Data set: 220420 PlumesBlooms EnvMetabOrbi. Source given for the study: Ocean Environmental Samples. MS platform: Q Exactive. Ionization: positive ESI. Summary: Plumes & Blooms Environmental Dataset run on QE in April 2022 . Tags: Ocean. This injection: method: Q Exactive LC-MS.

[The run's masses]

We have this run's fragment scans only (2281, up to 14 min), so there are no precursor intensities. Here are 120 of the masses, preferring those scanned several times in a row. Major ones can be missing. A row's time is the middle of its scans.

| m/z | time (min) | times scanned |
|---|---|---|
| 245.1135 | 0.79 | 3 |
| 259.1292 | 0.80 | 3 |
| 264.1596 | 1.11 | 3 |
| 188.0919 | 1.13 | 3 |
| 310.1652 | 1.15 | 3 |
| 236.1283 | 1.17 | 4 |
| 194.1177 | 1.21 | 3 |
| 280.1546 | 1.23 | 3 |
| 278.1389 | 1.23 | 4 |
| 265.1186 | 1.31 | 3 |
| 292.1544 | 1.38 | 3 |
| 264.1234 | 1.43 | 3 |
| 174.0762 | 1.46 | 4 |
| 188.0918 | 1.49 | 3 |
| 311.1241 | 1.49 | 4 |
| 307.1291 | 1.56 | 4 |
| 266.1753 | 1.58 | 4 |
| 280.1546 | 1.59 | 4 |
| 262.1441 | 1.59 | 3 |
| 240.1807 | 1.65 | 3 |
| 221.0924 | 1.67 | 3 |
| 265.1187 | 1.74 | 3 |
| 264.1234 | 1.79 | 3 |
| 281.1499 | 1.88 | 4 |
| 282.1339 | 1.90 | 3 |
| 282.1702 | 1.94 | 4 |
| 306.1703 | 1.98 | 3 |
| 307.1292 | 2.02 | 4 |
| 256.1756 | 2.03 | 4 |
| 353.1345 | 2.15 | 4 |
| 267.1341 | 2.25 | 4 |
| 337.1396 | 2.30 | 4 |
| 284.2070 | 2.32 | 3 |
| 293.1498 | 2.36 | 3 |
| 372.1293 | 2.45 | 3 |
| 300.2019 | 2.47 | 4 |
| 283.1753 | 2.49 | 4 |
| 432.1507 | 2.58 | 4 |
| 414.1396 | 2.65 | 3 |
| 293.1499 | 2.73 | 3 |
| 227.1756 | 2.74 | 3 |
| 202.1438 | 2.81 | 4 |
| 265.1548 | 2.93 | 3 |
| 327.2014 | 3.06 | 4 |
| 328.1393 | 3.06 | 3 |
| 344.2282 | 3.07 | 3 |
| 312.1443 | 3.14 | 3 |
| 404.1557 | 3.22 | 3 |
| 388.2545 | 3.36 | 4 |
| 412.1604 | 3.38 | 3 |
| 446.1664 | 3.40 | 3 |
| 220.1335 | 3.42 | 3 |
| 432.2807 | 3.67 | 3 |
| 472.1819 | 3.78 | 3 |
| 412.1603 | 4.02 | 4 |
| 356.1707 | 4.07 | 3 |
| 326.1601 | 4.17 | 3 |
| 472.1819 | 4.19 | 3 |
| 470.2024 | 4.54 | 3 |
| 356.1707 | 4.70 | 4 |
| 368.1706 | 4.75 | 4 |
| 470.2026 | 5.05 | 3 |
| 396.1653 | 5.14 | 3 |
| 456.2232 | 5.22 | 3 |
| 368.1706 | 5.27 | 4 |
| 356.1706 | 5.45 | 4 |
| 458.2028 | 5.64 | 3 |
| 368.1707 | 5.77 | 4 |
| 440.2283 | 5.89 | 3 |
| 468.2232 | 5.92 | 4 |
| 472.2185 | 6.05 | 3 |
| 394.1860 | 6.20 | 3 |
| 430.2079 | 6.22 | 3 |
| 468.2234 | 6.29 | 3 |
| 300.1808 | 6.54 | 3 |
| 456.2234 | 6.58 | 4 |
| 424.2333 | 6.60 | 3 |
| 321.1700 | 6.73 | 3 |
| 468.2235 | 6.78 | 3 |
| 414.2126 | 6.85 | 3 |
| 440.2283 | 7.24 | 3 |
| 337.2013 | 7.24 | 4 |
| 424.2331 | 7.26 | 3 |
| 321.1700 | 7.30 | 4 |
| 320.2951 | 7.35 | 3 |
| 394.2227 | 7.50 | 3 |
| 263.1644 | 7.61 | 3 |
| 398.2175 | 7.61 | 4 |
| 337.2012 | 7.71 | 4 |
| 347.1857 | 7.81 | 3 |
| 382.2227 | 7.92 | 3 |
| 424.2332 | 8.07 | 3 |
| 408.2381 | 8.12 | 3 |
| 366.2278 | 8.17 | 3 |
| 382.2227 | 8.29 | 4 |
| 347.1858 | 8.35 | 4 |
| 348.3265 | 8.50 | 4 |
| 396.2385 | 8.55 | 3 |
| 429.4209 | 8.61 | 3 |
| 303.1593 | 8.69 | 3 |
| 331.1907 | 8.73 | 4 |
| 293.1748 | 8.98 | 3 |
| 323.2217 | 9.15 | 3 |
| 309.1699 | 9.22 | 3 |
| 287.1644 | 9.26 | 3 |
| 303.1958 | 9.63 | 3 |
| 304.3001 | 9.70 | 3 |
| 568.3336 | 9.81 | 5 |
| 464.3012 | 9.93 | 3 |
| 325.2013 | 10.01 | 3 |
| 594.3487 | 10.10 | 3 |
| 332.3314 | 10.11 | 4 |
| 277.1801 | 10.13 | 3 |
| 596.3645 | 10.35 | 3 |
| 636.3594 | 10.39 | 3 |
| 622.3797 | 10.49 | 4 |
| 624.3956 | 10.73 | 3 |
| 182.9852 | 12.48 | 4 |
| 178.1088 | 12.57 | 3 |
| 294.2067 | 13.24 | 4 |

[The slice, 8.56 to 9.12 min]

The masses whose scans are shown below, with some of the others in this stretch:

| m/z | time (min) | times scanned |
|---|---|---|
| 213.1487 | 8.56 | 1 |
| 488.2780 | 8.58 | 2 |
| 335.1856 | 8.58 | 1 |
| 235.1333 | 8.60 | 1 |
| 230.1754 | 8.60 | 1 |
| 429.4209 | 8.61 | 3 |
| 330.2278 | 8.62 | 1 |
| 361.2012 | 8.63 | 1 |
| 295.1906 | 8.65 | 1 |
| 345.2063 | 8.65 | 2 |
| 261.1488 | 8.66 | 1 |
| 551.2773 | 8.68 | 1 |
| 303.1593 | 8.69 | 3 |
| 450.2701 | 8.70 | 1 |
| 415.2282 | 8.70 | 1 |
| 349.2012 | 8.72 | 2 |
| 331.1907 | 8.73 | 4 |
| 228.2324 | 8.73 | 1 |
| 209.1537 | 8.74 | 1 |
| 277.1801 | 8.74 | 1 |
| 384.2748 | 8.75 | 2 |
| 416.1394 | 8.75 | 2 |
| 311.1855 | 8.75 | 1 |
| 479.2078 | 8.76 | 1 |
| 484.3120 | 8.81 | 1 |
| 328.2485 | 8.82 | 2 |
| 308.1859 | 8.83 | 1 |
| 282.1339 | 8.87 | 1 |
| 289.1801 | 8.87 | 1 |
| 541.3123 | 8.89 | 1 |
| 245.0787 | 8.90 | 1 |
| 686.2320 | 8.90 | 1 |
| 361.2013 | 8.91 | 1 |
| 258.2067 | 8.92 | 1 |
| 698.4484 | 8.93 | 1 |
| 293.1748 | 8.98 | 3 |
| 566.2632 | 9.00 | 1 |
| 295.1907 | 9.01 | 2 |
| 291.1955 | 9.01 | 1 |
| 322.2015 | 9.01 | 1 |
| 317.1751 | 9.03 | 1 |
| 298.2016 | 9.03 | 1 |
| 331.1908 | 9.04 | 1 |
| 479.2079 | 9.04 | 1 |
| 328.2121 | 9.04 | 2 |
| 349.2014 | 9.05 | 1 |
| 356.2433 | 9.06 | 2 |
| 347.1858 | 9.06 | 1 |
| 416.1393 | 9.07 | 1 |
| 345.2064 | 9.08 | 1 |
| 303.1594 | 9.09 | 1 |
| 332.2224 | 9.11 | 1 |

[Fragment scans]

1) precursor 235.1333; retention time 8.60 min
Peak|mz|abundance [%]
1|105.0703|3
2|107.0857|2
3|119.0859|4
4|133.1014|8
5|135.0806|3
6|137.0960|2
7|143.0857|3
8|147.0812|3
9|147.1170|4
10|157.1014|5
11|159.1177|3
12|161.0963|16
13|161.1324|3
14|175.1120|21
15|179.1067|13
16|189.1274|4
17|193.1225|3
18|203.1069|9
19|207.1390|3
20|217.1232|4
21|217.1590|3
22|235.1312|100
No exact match. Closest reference: Eremofortin B, C=C(C)C1CC2(C)C(=CC1=O)C1OC1C(O)C2C ([M+H]+ 249.1485), shifted by -14.0157 (-CH2). Formula C14H18O3, [M+H]+. The link is tentative.
Peaks: 235.1312 C14H19O3+ (precursor) | 217.1232 C14H17O2+ | 207.1390 C13H19O2+ | 189.1274 C13H17O+ | 179.1067 C11H15O2+ | 175.1120 C12H15O+ | 161.1324 C12H17+ | 161.0963 C11H13O+ | 159.1177 C12H15+ | 157.1014 C12H13+ | 147.1170 C11H15+ | 147.0812 C10H11O+ | 143.0857 C11H11+ | 137.0960 C9H13O+ | 135.0806 C9H11O+ | 133.1014 C10H13+ | 119.0859 C9H11+ | 107.0857 C8H11+ | 105.0703 C8H9+

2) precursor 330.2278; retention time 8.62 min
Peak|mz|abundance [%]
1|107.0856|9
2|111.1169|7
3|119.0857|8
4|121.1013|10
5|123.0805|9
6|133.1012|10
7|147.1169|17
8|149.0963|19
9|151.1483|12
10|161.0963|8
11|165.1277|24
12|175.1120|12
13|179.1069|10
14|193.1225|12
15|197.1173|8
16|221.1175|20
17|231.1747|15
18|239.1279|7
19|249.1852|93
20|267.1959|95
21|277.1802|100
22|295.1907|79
Ion formula C17H32NO5+; adduct and structure open.
Peaks: 295.1907 C17H27O4+ | 277.1802 C17H25O3+ | 267.1959 C16H27O3+ | 249.1852 C16H25O2+ | 231.1747 C16H23O+ | 197.1173 C11H17O3+ | 179.1069 C11H15O2+ | 175.1120 C12H15O+ | 165.1277 C11H17O+ | 161.0963 C11H13O+ | 151.1483 C11H19+ | 149.0963 C10H13O+ | 147.1169 C11H15+ | 133.1012 C10H13+ | 123.0805 C8H11O+ | 121.1013 C9H13+ | 119.0857 C9H11+ | 111.1169 C8H15+ | 107.0856 C8H11+

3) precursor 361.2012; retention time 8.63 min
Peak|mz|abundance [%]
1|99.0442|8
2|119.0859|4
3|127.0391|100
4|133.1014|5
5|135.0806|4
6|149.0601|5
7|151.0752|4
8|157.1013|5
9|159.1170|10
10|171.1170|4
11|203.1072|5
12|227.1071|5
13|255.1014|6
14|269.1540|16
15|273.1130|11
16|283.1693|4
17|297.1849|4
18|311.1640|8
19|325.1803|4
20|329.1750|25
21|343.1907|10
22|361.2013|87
Ion formula C21H29O5+; adduct and structure open.
Peaks: 361.2013 C21H29O5+ (precursor) | 343.1907 C21H27O4+ | 329.1750 C20H25O4+ | 311.1640 C20H23O3+ | 297.1849 C20H25O2+ | 283.1693 C19H23O2+ | 273.1130 C16H17O4+ | 269.1540 C18H21O2+ | 227.1071 C15H15O2+ | 203.1072 C13H15O2+ | 159.1170 C12H15+ | 157.1013 C12H13+ | 149.0601 C9H9O2+ | 133.1014 C10H13+ | 127.0391 C6H7O3+ | 119.0859 C9H11+ | 99.0442 C5H7O2+

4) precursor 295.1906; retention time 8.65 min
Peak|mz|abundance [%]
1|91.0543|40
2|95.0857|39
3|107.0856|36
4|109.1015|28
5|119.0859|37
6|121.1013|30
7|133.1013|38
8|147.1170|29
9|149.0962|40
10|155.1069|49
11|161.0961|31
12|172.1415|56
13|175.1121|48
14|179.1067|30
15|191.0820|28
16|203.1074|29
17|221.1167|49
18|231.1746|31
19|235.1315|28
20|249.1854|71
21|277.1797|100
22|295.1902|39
Ion formula C17H27O4+; adduct and structure open.
Peaks: 295.1902 C17H27O4+ (precursor) | 277.1797 C17H25O3+ | 249.1854 C16H25O2+ | 231.1746 C16H23O+ | 221.1167 C13H17O3+ | 179.1067 C11H15O2+ | 175.1121 C12H15O+ | 161.0961 C11H13O+ | 155.1069 C9H15O2+ | 149.0962 C10H13O+ | 147.1170 C11H15+ | 133.1013 C10H13+ | 121.1013 C9H13+ | 119.0859 C9H11+ | 109.1015 C8H13+ | 107.0856 C8H11+ | 95.0857 C7H11+ | 91.0543 C7H7+

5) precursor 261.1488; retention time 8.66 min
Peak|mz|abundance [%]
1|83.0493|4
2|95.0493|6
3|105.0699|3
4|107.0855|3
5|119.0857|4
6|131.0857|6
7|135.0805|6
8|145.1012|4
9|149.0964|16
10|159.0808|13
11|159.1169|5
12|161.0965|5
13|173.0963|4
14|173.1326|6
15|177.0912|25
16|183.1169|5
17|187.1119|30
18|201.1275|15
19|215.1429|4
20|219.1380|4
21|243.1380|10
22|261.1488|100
Ion formula C16H21O3+; adduct and structure open.
Peaks: 261.1488 C16H21O3+ (precursor) | 243.1380 C16H19O2+ | 219.1380 C14H19O2+ | 215.1429 C15H19O+ | 201.1275 C14H17O+ | 187.1119 C13H15O+ | 183.1169 C14H15+ | 177.0912 C11H13O2+ | 173.1326 C13H17+ | 173.0963 C12H13O+ | 161.0965 C11H13O+ | 159.1169 C12H15+ | 159.0808 C11H11O+ | 149.0964 C10H13O+ | 145.1012 C11H13+ | 135.0805 C9H11O+ | 131.0857 C10H11+ | 119.0857 C9H11+ | 107.0855 C8H11+ | 105.0699 C8H9+ | 95.0493 C6H7O+ | 83.0493 C5H7O+

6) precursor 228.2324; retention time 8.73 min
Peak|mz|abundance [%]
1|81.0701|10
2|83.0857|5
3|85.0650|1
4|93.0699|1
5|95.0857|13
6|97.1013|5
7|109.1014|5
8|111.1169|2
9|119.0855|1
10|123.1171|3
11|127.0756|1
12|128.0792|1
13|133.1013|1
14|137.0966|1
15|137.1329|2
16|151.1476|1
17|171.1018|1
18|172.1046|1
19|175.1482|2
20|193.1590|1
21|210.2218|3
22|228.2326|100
C14H30NO+; most likely C14H29NO as [M+H]+. No structure assigned.
Peaks: 228.2326 C14H30NO+ (precursor) | 210.2218 C14H28N+ | 151.1476 C11H19+ | 123.1171 C9H15+ | 111.1169 C8H15+ | 109.1014 C8H13+ | 97.1013 C7H13+ | 95.0857 C7H11+ | 93.0699 C7H9+ | 85.0650 C5H9O+ | 83.0857 C6H11+ | 81.0701 C6H9+

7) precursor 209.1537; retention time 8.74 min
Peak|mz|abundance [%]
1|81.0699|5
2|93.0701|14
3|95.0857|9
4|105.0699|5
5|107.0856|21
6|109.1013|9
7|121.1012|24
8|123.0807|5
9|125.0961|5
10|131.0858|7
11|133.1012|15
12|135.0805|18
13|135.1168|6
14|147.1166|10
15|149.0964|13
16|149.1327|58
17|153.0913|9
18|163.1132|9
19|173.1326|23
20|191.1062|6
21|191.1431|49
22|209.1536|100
Ion formula C13H21O2+; adduct and structure open.
Peaks: 209.1536 C13H21O2+ (precursor) | 191.1431 C13H19O+ | 173.1326 C13H17+ | 153.0913 C9H13O2+ | 149.1327 C11H17+ | 149.0964 C10H13O+ | 147.1166 C11H15+ | 135.1168 C10H15+ | 135.0805 C9H11O+ | 133.1012 C10H13+ | 131.0858 C10H11+ | 125.0961 C8H13O+ | 123.0807 C8H11O+ | 121.1012 C9H13+ | 109.1013 C8H13+ | 107.0856 C8H11+ | 105.0699 C8H9+ | 95.0857 C7H11+ | 93.0701 C7H9+ | 81.0699 C6H9+

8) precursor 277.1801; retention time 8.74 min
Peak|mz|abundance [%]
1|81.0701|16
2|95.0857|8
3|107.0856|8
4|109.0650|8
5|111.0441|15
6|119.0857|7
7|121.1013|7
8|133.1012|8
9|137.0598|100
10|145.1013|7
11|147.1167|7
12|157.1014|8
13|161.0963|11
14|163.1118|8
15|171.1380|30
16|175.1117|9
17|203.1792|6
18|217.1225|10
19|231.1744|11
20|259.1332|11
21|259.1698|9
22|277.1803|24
Ion formula C17H25O3+; adduct and structure open.
Peaks: 277.1803 C17H25O3+ (precursor) | 259.1698 C17H23O2+ | 231.1744 C16H23O+ | 217.1225 C14H17O2+ | 203.1792 C15H23+ | 175.1117 C12H15O+ | 171.1380 C10H19O2+ | 163.1118 C11H15O+ | 161.0963 C11H13O+ | 157.1014 C12H13+ | 147.1167 C11H15+ | 145.1013 C11H13+ | 137.0598 C8H9O2+ | 133.1012 C10H13+ | 121.1013 C9H13+ | 119.0857 C9H11+ | 111.0441 C6H7O2+ | 109.0650 C7H9O+ | 107.0856 C8H11+ | 95.0857 C7H11+ | 81.0701 C6H9+

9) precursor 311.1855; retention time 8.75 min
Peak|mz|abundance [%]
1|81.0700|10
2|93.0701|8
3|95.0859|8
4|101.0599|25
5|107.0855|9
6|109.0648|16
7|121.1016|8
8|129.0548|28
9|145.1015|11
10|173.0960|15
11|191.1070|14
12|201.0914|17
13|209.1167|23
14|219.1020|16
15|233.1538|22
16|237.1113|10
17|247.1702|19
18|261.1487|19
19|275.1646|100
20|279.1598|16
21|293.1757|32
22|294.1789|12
Ion formula C17H27O5+; adduct and structure open.
Peaks: 293.1757 C17H25O4+ | 279.1598 C16H23O4+ | 275.1646 C17H23O3+ | 261.1487 C16H21O3+ | 247.1702 C16H23O2+ | 233.1538 C15H21O2+ | 209.1167 C12H17O3+ | 191.1070 C12H15O2+ | 145.1015 C11H13+ | 129.0548 C6H9O3+ | 121.1016 C9H13+ | 109.0648 C7H9O+ | 107.0855 C8H11+ | 101.0599 C5H9O2+ | 95.0859 C7H11+ | 93.0701 C7H9+ | 81.0700 C6H9+

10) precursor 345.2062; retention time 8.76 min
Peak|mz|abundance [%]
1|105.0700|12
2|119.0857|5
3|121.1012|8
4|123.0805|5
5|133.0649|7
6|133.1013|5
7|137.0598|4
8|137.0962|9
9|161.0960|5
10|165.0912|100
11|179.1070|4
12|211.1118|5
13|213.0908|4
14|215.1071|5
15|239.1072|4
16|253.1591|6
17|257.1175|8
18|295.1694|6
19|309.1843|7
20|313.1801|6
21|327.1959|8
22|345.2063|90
Ion formula C21H29O4+; adduct and structure open.
Peaks: 345.2063 C21H29O4+ (precursor) | 327.1959 C21H27O3+ | 313.1801 C20H25O3+ | 309.1843 C21H25O2+ | 295.1694 C20H23O2+ | 257.1175 C16H17O3+ | 253.1591 C18H21O+ | 215.1071 C14H15O2+ | 213.0908 C14H13O2+ | 211.1118 C15H15O+ | 165.0912 C10H13O2+ | 161.0960 C11H13O+ | 137.0962 C9H13O+ | 137.0598 C8H9O2+ | 133.1013 C10H13+ | 133.0649 C9H9O+ | 123.0805 C8H11O+ | 121.1012 C9H13+ | 119.0857 C9H11+ | 105.0700 C8H9+

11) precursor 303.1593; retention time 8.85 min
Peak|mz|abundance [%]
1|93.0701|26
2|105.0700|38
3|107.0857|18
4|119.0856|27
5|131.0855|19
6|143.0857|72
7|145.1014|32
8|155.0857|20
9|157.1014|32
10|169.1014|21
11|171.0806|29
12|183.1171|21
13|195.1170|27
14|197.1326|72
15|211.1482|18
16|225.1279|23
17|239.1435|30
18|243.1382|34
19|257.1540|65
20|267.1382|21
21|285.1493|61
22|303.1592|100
Ion formula C18H23O4+; adduct and structure open.
Peaks: 303.1592 C18H23O4+ (precursor) | 285.1493 C18H21O3+ | 267.1382 C18H19O2+ | 257.1540 C17H21O2+ | 243.1382 C16H19O2+ | 239.1435 C17H19O+ | 225.1279 C16H17O+ | 211.1482 C16H19+ | 197.1326 C15H17+ | 195.1170 C15H15+ | 183.1171 C14H15+ | 171.0806 C12H11O+ | 169.1014 C13H13+ | 157.1014 C12H13+ | 155.0857 C12H11+ | 145.1014 C11H13+ | 143.0857 C11H11+ | 131.0855 C10H11+ | 119.0856 C9H11+ | 107.0857 C8H11+ | 105.0700 C8H9+ | 93.0701 C7H9+

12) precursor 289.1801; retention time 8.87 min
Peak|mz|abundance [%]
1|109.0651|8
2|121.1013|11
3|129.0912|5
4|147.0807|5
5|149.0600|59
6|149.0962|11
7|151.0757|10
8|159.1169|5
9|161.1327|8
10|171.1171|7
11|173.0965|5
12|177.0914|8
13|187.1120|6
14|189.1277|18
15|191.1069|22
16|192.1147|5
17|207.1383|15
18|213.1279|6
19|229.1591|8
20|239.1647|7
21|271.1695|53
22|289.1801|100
Ion formula C18H25O3+; adduct and structure open.
Peaks: 289.1801 C18H25O3+ (precursor) | 271.1695 C18H23O2+ | 239.1647 C14H23O3+ | 229.1591 C16H21O+ | 213.1279 C15H17O+ | 207.1383 C13H19O2+ | 191.1069 C12H15O2+ | 189.1277 C13H17O+ | 187.1120 C13H15O+ | 177.0914 C11H13O2+ | 173.0965 C12H13O+ | 171.1171 C13H15+ | 161.1327 C12H17+ | 159.1169 C12H15+ | 151.0757 C9H11O2+ | 149.0962 C10H13O+ | 149.0600 C9H9O2+ | 147.0807 C10H11O+ | 129.0912 C7H13O2+ | 121.1013 C9H13+ | 109.0651 C7H9O+

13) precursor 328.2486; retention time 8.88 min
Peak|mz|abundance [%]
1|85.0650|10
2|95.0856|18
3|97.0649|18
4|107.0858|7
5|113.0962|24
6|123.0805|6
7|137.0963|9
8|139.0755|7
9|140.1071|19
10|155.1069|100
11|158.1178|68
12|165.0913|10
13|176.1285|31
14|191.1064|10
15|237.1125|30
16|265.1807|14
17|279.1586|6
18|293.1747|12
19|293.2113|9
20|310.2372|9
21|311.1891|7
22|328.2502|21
Ion formula C18H34NO4+; adduct and structure open.
Peaks: 328.2502 C18H34NO4+ (precursor) | 310.2372 C18H32NO3+ | 293.2113 C18H29O3+ | 265.1807 C16H25O3+ | 176.1285 C8H18NO3+ | 165.0913 C10H13O2+ | 158.1178 C8H16NO2+ | 155.1069 C9H15O2+ | 140.1071 C8H14NO+ | 139.0755 C8H11O2+ | 137.0963 C9H13O+ | 123.0805 C8H11O+ | 113.0962 C7H13O+ | 107.0858 C8H11+ | 97.0649 C6H9O+ | 95.0856 C7H11+ | 85.0650 C5H9O+

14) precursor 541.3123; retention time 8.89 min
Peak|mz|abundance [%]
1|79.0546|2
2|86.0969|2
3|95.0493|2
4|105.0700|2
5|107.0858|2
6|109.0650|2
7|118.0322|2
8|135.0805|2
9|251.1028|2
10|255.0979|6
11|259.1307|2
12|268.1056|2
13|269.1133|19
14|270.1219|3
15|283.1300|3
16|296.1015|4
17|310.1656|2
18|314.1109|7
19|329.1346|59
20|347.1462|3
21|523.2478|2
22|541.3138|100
Ranked ion formulas (unconfirmed): C27H45N2O9+ 0.63. Under C27H45N2O9+: fragment formulas: 347.1462 C14H23N2O8+, 329.1346 C14H21N2O7+, 283.1300 C13H19N2O5+, 269.1133 C12H17N2O5+, 255.0979 C11H15N2O5+. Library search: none.

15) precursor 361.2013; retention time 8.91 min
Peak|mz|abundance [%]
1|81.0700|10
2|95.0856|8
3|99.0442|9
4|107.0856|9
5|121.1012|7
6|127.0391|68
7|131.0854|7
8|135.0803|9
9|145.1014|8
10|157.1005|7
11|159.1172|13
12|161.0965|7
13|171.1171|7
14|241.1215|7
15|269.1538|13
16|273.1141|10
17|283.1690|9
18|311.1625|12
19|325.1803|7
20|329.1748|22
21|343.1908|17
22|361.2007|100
Ion formula C21H29O5+; adduct and structure open.
Peaks: 361.2007 C21H29O5+ (precursor) | 343.1908 C21H27O4+ | 329.1748 C20H25O4+ | 325.1803 C21H25O3+ | 283.1690 C19H23O2+ | 269.1538 C18H21O2+ | 171.1171 C13H15+ | 161.0965 C11H13O+ | 159.1172 C12H15+ | 157.1005 C12H13+ | 145.1014 C11H13+ | 135.0803 C9H11O+ | 131.0854 C10H11+ | 127.0391 C6H7O3+ | 121.1012 C9H13+ | 107.0856 C8H11+ | 99.0442 C5H7O2+ | 95.0856 C7H11+ | 81.0700 C6H9+

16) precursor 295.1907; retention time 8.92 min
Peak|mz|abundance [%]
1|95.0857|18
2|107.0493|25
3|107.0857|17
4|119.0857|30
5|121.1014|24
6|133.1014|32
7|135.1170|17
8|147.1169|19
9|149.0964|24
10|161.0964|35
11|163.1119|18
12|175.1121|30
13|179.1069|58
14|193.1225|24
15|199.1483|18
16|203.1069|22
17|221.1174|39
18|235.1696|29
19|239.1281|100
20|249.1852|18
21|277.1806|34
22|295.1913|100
Ion formula C17H27O4+; adduct and structure open.
Peaks: 295.1913 C17H27O4+ (precursor) | 277.1806 C17H25O3+ | 249.1852 C16H25O2+ | 239.1281 C13H19O4+ | 235.1696 C15H23O2+ | 221.1174 C13H17O3+ | 199.1483 C15H19+ | 193.1225 C12H17O2+ | 179.1069 C11H15O2+ | 175.1121 C12H15O+ | 163.1119 C11H15O+ | 161.0964 C11H13O+ | 149.0964 C10H13O+ | 147.1169 C11H15+ | 135.1170 C10H15+ | 133.1014 C10H13+ | 121.1014 C9H13+ | 119.0857 C9H11+ | 107.0857 C8H11+ | 107.0493 C7H7O+ | 95.0857 C7H11+

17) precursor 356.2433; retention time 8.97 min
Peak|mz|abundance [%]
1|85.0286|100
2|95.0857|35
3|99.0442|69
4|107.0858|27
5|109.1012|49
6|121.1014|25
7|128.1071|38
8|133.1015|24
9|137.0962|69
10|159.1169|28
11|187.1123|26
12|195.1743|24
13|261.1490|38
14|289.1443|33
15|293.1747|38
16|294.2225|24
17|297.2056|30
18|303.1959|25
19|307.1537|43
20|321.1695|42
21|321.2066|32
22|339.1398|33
Ion formula C19H34NO5+; adduct and structure open.
Peaks: 321.2066 C19H29O4+ | 303.1959 C19H27O3+ | 297.2056 C17H29O4+ | 293.1747 C17H25O4+ | 261.1490 C16H21O3+ | 195.1743 C13H23O+ | 187.1123 C13H15O+ | 159.1169 C12H15+ | 137.0962 C9H13O+ | 133.1015 C10H13+ | 121.1014 C9H13+ | 109.1012 C8H13+ | 107.0858 C8H11+ | 99.0442 C5H7O2+ | 95.0857 C7H11+ | 85.0286 C4H5O2+

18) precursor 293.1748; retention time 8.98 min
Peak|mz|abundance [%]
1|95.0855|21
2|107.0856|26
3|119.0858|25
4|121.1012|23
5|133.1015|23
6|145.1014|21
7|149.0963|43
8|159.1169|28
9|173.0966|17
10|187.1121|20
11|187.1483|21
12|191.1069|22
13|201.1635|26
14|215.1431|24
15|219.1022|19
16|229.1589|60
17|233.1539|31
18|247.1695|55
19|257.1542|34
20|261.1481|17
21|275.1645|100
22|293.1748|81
Ion formula C17H25O4+; adduct and structure open.
Peaks: 293.1748 C17H25O4+ (precursor) | 275.1645 C17H23O3+ | 261.1481 C16H21O3+ | 257.1542 C17H21O2+ | 247.1695 C16H23O2+ | 233.1539 C15H21O2+ | 229.1589 C16H21O+ | 219.1022 C13H15O3+ | 215.1431 C15H19O+ | 201.1635 C15H21+ | 191.1069 C12H15O2+ | 187.1483 C14H19+ | 187.1121 C13H15O+ | 173.0966 C12H13O+ | 159.1169 C12H15+ | 149.0963 C10H13O+ | 145.1014 C11H13+ | 133.1015 C10H13+ | 121.1012 C9H13+ | 119.0858 C9H11+ | 107.0856 C8H11+ | 95.0855 C7H11+

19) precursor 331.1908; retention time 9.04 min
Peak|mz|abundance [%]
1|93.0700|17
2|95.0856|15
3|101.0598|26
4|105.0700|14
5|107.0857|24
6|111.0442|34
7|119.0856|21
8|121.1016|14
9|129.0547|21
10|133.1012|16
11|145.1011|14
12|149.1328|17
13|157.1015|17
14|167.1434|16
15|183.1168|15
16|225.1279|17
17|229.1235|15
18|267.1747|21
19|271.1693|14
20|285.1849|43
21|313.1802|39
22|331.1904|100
Ion formula C20H27O4+; adduct and structure open.
Peaks: 331.1904 C20H27O4+ (precursor) | 313.1802 C20H25O3+ | 285.1849 C19H25O2+ | 271.1693 C18H23O2+ | 267.1747 C19H23O+ | 229.1235 C15H17O2+ | 225.1279 C16H17O+ | 183.1168 C14H15+ | 167.1434 C11H19O+ | 157.1015 C12H13+ | 149.1328 C11H17+ | 145.1011 C11H13+ | 133.1012 C10H13+ | 129.0547 C6H9O3+ | 121.1016 C9H13+ | 119.0856 C9H11+ | 111.0442 C6H7O2+ | 107.0857 C8H11+ | 105.0700 C8H9+ | 101.0598 C5H9O2+ | 95.0856 C7H11+ | 93.0700 C7H9+

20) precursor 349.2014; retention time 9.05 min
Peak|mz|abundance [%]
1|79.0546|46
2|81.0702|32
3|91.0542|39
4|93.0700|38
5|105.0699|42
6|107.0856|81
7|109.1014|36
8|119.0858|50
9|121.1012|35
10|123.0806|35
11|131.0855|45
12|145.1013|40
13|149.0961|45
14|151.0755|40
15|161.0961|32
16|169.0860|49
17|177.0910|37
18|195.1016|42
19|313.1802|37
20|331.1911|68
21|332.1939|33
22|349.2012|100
C20H29O5+; most likely C20H28O5 as [M+H]+. No structure assigned.
Peaks: 349.2012 C20H29O5+ (precursor) | 331.1911 C20H27O4+ | 313.1802 C20H25O3+ | 195.1016 C11H15O3+ | 177.0910 C11H13O2+ | 169.0860 C9H13O3+ | 161.0961 C11H13O+ | 151.0755 C9H11O2+ | 149.0961 C10H13O+ | 145.1013 C11H13+ | 131.0855 C10H11+ | 123.0806 C8H11O+ | 121.1012 C9H13+ | 119.0858 C9H11+ | 109.1014 C8H13+ | 107.0856 C8H11+ | 105.0699 C8H9+ | 93.0700 C7H9+ | 91.0542 C7H7+ | 81.0702 C6H9+ | 79.0546 C6H7+
Structure candidates for C20H28O5 [M+H]+, most likely first: 0.19 CC(=CC1CC(C)=CC(=O)O1)CCCC1(C)OC(C)(C)C(=O)C=C1O | 0.05 CC(=CC1CC(C)=CC(=O)O1)CCCC(CO)C1=CC(=O)C(C)(C)O1 | 0.76 none of these

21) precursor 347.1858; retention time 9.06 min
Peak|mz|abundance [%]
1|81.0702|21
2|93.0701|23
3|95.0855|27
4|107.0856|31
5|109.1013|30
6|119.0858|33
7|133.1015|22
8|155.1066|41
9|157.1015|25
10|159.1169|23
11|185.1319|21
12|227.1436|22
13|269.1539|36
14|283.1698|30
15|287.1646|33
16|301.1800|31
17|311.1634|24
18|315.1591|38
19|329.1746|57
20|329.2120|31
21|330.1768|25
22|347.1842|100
Ion formula C20H27O5+; adduct and structure open.
Peaks: 347.1842 C20H27O5+ (precursor) | 329.1746 C20H25O4+ | 315.1591 C19H23O4+ | 301.1800 C19H25O3+ | 287.1646 C18H23O3+ | 283.1698 C19H23O2+ | 269.1539 C18H21O2+ | 227.1436 C16H19O+ | 185.1319 C14H17+ | 159.1169 C12H15+ | 157.1015 C12H13+ | 155.1066 C9H15O2+ | 133.1015 C10H13+ | 119.0858 C9H11+ | 109.1013 C8H13+ | 107.0856 C8H11+ | 95.0855 C7H11+ | 93.0701 C7H9+ | 81.0702 C6H9+

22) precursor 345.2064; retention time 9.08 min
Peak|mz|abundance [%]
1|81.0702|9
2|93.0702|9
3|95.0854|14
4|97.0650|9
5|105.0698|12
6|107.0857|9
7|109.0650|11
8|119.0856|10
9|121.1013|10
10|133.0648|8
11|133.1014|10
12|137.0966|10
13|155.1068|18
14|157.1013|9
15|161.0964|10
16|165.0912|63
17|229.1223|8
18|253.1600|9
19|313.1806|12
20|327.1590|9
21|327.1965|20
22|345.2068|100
Ion formula C21H29O4+; adduct and structure open.
Peaks: 345.2068 C21H29O4+ (precursor) | 327.1965 C21H27O3+ | 313.1806 C20H25O3+ | 229.1223 C15H17O2+ | 165.0912 C10H13O2+ | 161.0964 C11H13O+ | 157.1013 C12H13+ | 155.1068 C9H15O2+ | 137.0966 C9H13O+ | 133.1014 C10H13+ | 133.0648 C9H9O+ | 121.1013 C9H13+ | 119.0856 C9H11+ | 109.0650 C7H9O+ | 107.0857 C8H11+ | 105.0698 C8H9+ | 97.0650 C6H9O+ | 95.0854 C7H11+ | 93.0702 C7H9+ | 81.0702 C6H9+

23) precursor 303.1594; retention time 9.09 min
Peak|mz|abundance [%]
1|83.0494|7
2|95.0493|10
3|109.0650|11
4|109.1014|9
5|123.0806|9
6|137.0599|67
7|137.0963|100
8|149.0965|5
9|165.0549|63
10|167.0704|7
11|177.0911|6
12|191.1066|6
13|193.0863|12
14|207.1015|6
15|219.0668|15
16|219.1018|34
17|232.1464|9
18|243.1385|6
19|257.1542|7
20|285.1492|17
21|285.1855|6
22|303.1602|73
Ion formula C18H23O4+; adduct and structure open.
Peaks: 303.1602 C18H23O4+ (precursor) | 285.1492 C18H21O3+ | 257.1542 C17H21O2+ | 243.1385 C16H19O2+ | 219.1018 C13H15O3+ | 207.1015 C12H15O3+ | 193.0863 C11H13O3+ | 191.1066 C12H15O2+ | 177.0911 C11H13O2+ | 167.0704 C9H11O3+ | 165.0549 C9H9O3+ | 149.0965 C10H13O+ | 137.0963 C9H13O+ | 137.0599 C8H9O2+ | 123.0806 C8H11O+ | 109.1014 C8H13+ | 109.0650 C7H9O+ | 95.0493 C6H7O+ | 83.0494 C5H7O+

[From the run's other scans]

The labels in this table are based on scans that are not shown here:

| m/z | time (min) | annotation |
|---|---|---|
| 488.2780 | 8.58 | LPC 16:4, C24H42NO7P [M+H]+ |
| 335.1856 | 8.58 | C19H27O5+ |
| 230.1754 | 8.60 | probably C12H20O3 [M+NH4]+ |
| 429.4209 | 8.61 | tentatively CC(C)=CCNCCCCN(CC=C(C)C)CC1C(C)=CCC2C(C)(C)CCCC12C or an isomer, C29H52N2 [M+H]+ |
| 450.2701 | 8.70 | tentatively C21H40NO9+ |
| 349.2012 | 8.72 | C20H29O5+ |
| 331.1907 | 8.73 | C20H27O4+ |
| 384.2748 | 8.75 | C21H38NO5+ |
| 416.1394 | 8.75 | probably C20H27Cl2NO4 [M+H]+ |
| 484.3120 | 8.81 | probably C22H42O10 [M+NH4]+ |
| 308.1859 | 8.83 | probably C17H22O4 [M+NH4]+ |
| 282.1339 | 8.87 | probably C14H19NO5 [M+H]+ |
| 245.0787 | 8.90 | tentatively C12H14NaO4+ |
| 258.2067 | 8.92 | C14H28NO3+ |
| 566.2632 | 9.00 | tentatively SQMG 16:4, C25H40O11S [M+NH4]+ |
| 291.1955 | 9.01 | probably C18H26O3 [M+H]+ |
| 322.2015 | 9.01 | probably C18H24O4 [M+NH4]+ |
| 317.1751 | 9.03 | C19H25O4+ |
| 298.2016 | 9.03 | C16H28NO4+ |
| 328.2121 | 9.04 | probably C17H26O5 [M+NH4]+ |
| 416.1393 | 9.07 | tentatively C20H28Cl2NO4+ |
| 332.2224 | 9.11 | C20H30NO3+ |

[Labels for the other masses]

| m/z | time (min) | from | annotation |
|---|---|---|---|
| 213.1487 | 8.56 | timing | probably [M+H]+ of the molecule that gives 230.1754 (C12H20O3) |
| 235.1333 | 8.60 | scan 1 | probably C14H18O3 [M+H]+ |
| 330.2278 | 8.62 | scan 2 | C17H32NO5+ |
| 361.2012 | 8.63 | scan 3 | C21H29O5+ |
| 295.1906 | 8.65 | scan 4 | C17H27O4+ |
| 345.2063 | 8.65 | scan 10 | C21H29O4+ |
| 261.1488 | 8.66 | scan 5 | C16H21O3+ |
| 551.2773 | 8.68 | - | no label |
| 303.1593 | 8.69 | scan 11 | C18H23O4+ |
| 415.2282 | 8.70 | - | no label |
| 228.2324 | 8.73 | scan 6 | probably C14H29NO [M+H]+ |
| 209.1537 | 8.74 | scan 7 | C13H21O2+ |
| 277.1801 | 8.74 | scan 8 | C17H25O3+ |
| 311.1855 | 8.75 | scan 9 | C17H27O5+ |
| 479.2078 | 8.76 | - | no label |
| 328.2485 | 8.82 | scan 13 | C18H34NO4+ |
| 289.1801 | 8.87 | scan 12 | C18H25O3+ |
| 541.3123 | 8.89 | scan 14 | no label |
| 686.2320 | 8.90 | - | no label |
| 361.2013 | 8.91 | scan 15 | C21H29O5+ |
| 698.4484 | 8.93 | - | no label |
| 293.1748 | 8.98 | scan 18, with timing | probably [M+H-H2O]+ of the molecule that gives 328.2121 (C17H26O5) |
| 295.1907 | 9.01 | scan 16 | C17H27O4+ |
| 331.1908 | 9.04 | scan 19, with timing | probably [M+H-H2O]+ of the molecule that gives 349.2014 (C20H28O5) |
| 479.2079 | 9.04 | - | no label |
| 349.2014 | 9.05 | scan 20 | probably C20H28O5 [M+H]+ |
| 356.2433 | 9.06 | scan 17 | C19H34NO5+ |
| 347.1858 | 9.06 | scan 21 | C20H27O5+ |
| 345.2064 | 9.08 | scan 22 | C21H29O4+ |
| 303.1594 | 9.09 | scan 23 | C18H23O4+ |

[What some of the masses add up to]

- At 8.60 min, 2 masses probably come from one molecule, C12H20O3: 230.1754 [M+NH4]+ and 213.1487 [M+H]+.
- At 9.04 min, 2 masses probably come from one molecule, C17H26O5: 328.2121 [M+NH4]+ and 293.1748 [M+H-H2O]+.
- At 9.05 min, 2 masses probably come from one molecule, C20H28O5: 349.2014 [M+H]+ and 331.1908 [M+H-H2O]+.